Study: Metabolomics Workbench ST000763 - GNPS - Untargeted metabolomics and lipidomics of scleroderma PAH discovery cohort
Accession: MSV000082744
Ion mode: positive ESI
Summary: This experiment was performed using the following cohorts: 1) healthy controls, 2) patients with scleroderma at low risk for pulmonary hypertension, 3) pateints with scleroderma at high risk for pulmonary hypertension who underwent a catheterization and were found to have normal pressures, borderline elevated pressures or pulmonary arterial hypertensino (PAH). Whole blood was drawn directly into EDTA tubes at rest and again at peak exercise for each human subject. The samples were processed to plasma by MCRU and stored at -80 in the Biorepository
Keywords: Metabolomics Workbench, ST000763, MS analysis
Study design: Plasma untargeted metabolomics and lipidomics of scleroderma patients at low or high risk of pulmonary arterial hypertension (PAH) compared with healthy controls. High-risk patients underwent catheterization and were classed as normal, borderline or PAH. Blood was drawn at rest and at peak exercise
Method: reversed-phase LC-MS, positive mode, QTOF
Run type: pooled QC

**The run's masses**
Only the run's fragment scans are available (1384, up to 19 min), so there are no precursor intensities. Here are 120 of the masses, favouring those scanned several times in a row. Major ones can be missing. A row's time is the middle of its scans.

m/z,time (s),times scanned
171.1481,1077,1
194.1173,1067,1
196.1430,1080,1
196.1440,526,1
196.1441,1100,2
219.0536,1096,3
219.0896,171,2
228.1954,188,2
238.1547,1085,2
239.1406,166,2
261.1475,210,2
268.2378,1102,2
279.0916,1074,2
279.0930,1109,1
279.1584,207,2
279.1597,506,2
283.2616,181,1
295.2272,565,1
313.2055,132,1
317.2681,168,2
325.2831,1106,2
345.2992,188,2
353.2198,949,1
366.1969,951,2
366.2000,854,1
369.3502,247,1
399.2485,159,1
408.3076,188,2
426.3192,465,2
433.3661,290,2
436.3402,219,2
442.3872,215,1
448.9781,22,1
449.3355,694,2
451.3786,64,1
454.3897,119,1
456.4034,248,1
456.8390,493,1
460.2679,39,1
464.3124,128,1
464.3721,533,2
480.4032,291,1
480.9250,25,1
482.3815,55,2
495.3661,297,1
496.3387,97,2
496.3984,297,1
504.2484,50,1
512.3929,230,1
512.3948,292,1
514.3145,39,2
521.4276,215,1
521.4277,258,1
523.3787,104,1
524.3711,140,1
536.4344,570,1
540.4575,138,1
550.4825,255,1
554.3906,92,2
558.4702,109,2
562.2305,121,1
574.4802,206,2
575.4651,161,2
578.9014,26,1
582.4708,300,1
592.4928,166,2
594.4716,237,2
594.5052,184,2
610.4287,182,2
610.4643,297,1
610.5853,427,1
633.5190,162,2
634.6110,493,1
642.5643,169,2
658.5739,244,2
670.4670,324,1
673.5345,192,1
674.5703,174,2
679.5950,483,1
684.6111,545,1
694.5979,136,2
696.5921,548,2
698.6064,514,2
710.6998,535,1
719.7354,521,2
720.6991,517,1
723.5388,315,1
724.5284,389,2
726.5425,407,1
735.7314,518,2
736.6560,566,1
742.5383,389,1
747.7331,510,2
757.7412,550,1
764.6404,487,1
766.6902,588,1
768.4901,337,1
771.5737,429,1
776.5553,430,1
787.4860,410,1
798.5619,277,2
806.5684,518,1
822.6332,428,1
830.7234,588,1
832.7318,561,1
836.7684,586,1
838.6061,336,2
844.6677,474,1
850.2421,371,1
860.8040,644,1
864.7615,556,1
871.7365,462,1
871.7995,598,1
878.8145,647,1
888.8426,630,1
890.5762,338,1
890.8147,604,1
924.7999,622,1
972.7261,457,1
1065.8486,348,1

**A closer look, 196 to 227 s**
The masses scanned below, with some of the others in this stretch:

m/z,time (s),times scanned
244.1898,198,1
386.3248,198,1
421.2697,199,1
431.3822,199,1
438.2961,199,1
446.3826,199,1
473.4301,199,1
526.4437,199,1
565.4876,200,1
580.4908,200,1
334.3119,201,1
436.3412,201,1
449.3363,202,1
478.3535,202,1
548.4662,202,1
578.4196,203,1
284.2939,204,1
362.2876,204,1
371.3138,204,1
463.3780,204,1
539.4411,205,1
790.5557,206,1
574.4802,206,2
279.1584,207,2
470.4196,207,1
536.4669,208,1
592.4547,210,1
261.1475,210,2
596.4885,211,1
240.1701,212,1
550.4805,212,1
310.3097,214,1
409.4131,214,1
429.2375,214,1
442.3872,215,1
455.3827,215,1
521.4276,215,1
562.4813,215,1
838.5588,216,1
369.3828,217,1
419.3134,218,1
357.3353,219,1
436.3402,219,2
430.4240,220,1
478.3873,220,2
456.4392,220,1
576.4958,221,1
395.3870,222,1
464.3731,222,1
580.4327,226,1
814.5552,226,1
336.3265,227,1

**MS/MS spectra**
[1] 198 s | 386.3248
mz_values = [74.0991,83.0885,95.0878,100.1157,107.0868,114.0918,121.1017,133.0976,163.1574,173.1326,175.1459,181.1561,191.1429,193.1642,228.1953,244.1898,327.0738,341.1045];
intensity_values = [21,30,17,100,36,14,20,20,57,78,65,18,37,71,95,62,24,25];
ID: Best ion formula, uncertain: C22H44NO4+.

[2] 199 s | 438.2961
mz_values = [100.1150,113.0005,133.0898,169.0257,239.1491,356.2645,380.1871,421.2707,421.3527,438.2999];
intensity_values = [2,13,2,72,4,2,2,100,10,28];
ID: Ranked ion formulas (unconfirmed): C21H45NO6P+ 0.70. If C21H45NO6P+: assigned ions: 421.2707 C21H42O6P+, 169.0257 C4H10O5P+, 113.0005 CH6O4P+. Neutral losses: NH3 to 421.2707.

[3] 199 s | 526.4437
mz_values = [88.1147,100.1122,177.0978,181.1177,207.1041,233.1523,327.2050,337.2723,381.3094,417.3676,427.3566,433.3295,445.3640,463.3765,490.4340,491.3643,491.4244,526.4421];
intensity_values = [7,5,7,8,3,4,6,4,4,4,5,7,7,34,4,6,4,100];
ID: Low-mass fragments fit 100.1122 C6H14N+.

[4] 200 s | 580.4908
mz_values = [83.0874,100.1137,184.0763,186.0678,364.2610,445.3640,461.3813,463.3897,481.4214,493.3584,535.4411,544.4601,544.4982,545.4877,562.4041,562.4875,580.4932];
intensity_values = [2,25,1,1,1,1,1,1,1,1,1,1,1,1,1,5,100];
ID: Best ion formula, uncertain: C35H66NO5+. A better scan would help confirm this.

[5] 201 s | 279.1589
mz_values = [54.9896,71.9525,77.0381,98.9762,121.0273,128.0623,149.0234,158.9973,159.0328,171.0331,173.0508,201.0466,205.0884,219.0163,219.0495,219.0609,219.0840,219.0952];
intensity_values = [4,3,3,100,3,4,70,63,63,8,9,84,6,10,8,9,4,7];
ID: Best ion formula, uncertain: C16H23O4+. Possibly formed in the source. Some main peaks are unassigned, so the spectrum may be mixed.

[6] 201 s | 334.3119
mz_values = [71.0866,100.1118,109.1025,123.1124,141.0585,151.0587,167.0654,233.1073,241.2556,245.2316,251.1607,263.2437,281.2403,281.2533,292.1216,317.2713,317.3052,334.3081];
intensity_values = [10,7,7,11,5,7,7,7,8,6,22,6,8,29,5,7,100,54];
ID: Low-mass fragments fit 100.1118 C6H14N+, 71.0866 C5H11+.

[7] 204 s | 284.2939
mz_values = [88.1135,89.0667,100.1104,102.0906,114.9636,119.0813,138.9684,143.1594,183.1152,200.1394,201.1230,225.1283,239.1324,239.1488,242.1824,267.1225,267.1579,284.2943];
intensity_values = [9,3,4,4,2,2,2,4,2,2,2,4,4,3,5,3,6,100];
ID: Best ion formula, uncertain: C18H38NO+.

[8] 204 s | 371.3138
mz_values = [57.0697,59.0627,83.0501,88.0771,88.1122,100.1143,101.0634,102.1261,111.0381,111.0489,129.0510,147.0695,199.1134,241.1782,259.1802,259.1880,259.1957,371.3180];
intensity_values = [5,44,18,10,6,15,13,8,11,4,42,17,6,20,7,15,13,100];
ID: The ion is C22H43O4+. A better scan would help confirm this.

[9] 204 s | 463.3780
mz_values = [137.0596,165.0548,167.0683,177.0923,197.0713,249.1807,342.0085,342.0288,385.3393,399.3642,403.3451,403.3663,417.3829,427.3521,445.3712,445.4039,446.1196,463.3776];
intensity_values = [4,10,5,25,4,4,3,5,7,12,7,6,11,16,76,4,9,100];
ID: Best ion formula, uncertain: C29H51O4+. A better scan would help confirm this.
Peaks: 137.0596: C8H9O2+ | 165.0548: C9H9O3+ | 177.0923: C11H13O2+ | 399.3642: C28H47O+ (loss of CH2O2 + H2O) | 445.3712: C29H49O3+ (loss of H2O) | 463.3776: C29H51O4+ (precursor)
Chance of each structure for C29H50O4 [M+H]+: Alpha-Tocospiro A, CC(=O)C1(O)C(C)=C(C)C(=O)C12CCC(C)(CCCC(C)CCCC(C)CCCC(C)C)O2, p=10% | not listed, p=90%

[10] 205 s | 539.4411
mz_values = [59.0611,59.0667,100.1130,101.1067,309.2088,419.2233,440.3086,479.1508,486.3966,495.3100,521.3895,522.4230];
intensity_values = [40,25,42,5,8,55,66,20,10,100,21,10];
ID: Low-mass fragments fit 100.1130 C6H14N+, 59.0611 C2H7N2+.

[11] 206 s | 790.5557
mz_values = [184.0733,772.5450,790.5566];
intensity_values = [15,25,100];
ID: Best ion formula, uncertain: C42H81NO10P+.
Peaks: 184.0733: C5H15NO4P+ | 772.5450: C42H79NO9P+ (loss of H2O) | 790.5566: C42H81NO10P+ (precursor)

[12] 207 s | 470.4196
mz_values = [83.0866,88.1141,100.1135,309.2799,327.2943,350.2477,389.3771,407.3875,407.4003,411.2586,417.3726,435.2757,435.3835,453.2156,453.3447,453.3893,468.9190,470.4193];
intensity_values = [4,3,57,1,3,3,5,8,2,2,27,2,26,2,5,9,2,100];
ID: The ion is C28H56NO4+. A better scan would help confirm this.

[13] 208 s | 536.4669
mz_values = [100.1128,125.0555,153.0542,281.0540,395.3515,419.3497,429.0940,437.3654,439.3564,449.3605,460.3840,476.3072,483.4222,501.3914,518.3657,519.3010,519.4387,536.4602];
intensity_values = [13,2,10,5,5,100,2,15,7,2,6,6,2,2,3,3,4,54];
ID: Ranked ion formulas (unconfirmed): C33H62NO4+ 0.87. If C33H62NO4+: fragment formulas: 419.3497 C27H47O3+, 395.3515 C25H47O3+, 153.0542 C8H9O3+.

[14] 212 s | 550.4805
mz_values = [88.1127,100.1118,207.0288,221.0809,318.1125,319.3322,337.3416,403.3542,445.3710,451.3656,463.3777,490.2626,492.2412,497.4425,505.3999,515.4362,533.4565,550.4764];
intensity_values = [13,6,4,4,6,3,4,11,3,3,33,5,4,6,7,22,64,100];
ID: Ranked ion formulas (unconfirmed): C34H64NO4+ 0.83. If C34H64NO4+: fragment formulas: 533.4565 C34H61O4+, 463.3777 C29H51O4+. Neutral losses: NH3 to 533.4565.

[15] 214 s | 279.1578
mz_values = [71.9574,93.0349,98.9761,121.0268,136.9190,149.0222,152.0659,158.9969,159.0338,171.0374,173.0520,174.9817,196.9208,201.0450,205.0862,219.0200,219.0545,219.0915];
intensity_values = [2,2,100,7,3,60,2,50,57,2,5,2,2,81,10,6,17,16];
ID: Probably not a sample metabolite as such: calcium adduct ion, CaC10H27N2O4+.

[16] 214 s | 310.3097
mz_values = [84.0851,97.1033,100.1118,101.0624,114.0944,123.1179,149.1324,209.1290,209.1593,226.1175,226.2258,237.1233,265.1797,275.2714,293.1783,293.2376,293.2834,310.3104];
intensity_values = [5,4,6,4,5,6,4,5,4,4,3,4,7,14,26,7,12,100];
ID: Best ion formula, uncertain: C20H40NO+.

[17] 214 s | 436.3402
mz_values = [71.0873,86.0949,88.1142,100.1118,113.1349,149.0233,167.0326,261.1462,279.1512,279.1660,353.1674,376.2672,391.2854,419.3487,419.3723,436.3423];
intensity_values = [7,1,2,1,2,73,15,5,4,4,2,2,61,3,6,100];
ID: Likely formula C26H42O4 ([M+NH4]+, ion C26H46NO4+). Class: Benzene and substituted derivatives. A better scan would help confirm this.
Peaks: 149.0233: C8H5O3+ | 391.2854: C24H39O4+ (loss of C2H7N) | 436.3423: C26H46NO4+ (precursor)

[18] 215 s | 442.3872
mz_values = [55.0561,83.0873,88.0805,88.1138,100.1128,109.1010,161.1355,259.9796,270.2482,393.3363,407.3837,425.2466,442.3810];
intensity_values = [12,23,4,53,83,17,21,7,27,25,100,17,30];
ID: Best ion formula, uncertain: C26H52NO4+.

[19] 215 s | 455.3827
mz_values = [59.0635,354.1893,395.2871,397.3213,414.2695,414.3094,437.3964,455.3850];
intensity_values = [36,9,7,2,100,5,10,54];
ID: Best ion formula, uncertain: C26H51N2O4+. Another ion of the same compound would help confirm this.

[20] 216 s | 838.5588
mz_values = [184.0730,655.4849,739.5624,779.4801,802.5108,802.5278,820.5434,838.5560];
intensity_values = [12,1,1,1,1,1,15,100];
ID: The ion is C46H81NO10P+.

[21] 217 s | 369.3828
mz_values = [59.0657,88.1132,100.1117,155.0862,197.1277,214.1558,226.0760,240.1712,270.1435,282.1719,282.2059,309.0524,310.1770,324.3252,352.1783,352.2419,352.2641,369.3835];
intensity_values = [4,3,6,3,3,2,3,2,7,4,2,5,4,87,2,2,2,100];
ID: [M+H]+ of C23H48N2O; probably Stearamidopropyl dimethylamine, CCCCCCCCCCCCCCCCCC(=O)NCCCN(C)C or a near isomer. Class: Fatty Acyls. A better scan would help confirm this.
Peaks: 100.1117: C6H14N+ | 324.3252: C21H42NO+ (loss of C2H7N) | 369.3835: C23H49N2O+ (precursor)

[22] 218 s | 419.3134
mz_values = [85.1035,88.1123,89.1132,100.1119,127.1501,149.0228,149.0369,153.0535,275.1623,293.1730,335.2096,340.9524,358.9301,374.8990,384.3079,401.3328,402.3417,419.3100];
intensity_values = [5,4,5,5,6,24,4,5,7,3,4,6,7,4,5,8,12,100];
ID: Low-mass fragments fit 100.1119 C6H14N+, 88.1123 C5H14N+.

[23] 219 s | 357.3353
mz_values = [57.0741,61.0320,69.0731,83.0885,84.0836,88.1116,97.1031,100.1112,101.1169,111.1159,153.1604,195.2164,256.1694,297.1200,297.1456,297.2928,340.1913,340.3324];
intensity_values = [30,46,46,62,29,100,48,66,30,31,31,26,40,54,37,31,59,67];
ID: Best ion formula, uncertain: C22H45O3+. A better scan would help confirm this. Some main peaks are unassigned, so the spectrum may be mixed.

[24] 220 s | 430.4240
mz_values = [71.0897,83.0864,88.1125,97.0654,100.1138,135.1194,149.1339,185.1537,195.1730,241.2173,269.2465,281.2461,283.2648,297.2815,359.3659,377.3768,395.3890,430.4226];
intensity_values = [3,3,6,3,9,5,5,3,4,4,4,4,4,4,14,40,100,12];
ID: Likely formula C26H52O3 ([M+NH4]+, ion C26H56NO3+).
Peaks: 359.3659: C26H47+ | 377.3768: C26H49O+ (loss of 2 H2O + NH3) | 395.3890: C26H51O2+ (loss of H2O + NH3) | 430.4226: C26H56NO3+ (precursor)
Chance of each structure for C26H52O3 [M+NH4]+: 15-hydroxyhexacosanoic acid, CCCCCCCCCCCC(O)CCCCCCCCCCCCCC(=O)O, p=6% | 14-hydroxyhexacosanoic acid, CCCCCCCCCCCCC(O)CCCCCCCCCCCCC(=O)O, p=6% | not listed, p=88%

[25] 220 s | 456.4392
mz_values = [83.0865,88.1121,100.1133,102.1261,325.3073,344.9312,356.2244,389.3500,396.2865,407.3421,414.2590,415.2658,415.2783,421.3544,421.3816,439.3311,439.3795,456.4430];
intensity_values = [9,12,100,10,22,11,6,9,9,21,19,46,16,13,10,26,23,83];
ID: Best ion formula, uncertain: C28H58NO3+.

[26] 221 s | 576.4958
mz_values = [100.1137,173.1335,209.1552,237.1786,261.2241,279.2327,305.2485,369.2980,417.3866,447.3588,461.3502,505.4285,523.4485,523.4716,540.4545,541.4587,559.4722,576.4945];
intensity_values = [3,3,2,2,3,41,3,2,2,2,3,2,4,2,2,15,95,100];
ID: Ranked ion formulas (unconfirmed): C36H66NO4+ 0.89. If right, neutral C36H62O4, [M+NH4]+. If C36H66NO4+: fragments: 559.4722 C36H63O4+, 541.4587 C36H61O3+, 523.4485 C36H59O2+, 279.2327 C18H31O2+. Neutral losses: NH3 to 559.4722, H2O + NH3 to 541.4587.

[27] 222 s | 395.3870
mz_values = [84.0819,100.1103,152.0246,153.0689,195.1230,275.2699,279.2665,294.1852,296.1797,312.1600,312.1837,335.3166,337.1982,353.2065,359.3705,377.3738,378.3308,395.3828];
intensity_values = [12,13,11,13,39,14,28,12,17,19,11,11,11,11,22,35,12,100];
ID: Low-mass fragments fit 84.0819 C5H10N+. Possible markers: 84.0819 (lysine or pipecolate immonium).

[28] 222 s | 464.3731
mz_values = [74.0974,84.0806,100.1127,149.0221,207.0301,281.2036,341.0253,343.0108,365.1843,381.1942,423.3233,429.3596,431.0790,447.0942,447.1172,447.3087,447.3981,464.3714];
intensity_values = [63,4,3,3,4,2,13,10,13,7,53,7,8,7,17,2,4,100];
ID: Best ion formula, uncertain: C28H50NO4+. A better scan would help confirm this.

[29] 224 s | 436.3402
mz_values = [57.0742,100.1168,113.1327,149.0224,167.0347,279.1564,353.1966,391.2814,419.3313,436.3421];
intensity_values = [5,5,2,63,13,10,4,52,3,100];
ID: Best ion formula, uncertain: C26H46NO4+. The call may need more than this one scan.

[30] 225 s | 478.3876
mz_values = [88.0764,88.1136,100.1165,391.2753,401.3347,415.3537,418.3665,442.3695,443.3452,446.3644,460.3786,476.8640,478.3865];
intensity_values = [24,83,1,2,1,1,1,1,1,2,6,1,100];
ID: Best ion formula, uncertain: C29H52NO4+. A better scan would help confirm this.

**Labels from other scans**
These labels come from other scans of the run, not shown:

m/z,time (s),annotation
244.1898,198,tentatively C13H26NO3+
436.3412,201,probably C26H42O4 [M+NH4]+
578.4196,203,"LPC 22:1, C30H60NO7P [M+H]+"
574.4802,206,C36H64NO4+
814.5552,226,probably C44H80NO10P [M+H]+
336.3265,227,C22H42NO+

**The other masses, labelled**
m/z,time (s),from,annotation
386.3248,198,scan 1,tentatively C22H44NO4+
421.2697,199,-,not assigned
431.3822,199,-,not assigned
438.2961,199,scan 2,not assigned
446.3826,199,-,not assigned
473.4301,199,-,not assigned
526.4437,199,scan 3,not assigned
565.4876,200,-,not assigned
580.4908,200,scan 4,tentatively C35H66NO5+
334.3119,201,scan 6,not assigned
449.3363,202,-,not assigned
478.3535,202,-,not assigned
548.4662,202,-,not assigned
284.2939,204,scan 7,tentatively C18H38NO+
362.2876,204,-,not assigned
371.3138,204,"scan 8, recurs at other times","probably C22H43O4+ (perhaps background, or a peak's tail)"
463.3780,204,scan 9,tentatively C29H51O4+
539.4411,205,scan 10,not assigned
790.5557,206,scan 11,tentatively C42H81NO10P+
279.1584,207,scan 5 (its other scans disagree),tentatively C16H23O4+ (the spectrum may be mixed)
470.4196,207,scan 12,probably C28H56NO4+
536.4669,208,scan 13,not assigned
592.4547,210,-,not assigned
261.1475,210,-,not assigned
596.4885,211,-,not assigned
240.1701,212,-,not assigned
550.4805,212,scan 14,not assigned
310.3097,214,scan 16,tentatively C20H40NO+
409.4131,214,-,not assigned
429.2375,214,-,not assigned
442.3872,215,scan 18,tentatively C26H52NO4+
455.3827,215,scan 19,tentatively C26H51N2O4+
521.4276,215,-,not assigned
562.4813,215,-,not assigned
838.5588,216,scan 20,probably C46H81NO10P+
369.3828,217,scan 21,"likely Stearamidopropyl dimethylamine or an isomer, C23H48N2O [M+H]+, usually a lab contaminant"
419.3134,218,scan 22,not assigned
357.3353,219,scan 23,tentatively C22H45O3+ (the spectrum may be mixed)
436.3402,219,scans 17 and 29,probably C26H42O4 [M+NH4]+
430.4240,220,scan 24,probably C26H52O3 [M+NH4]+
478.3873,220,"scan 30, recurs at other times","tentatively C29H52NO4+ (perhaps background, or a peak's tail)"
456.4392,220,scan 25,tentatively C28H58NO3+
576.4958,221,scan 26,not assigned
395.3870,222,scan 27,not assigned
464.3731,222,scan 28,tentatively C28H50NO4+
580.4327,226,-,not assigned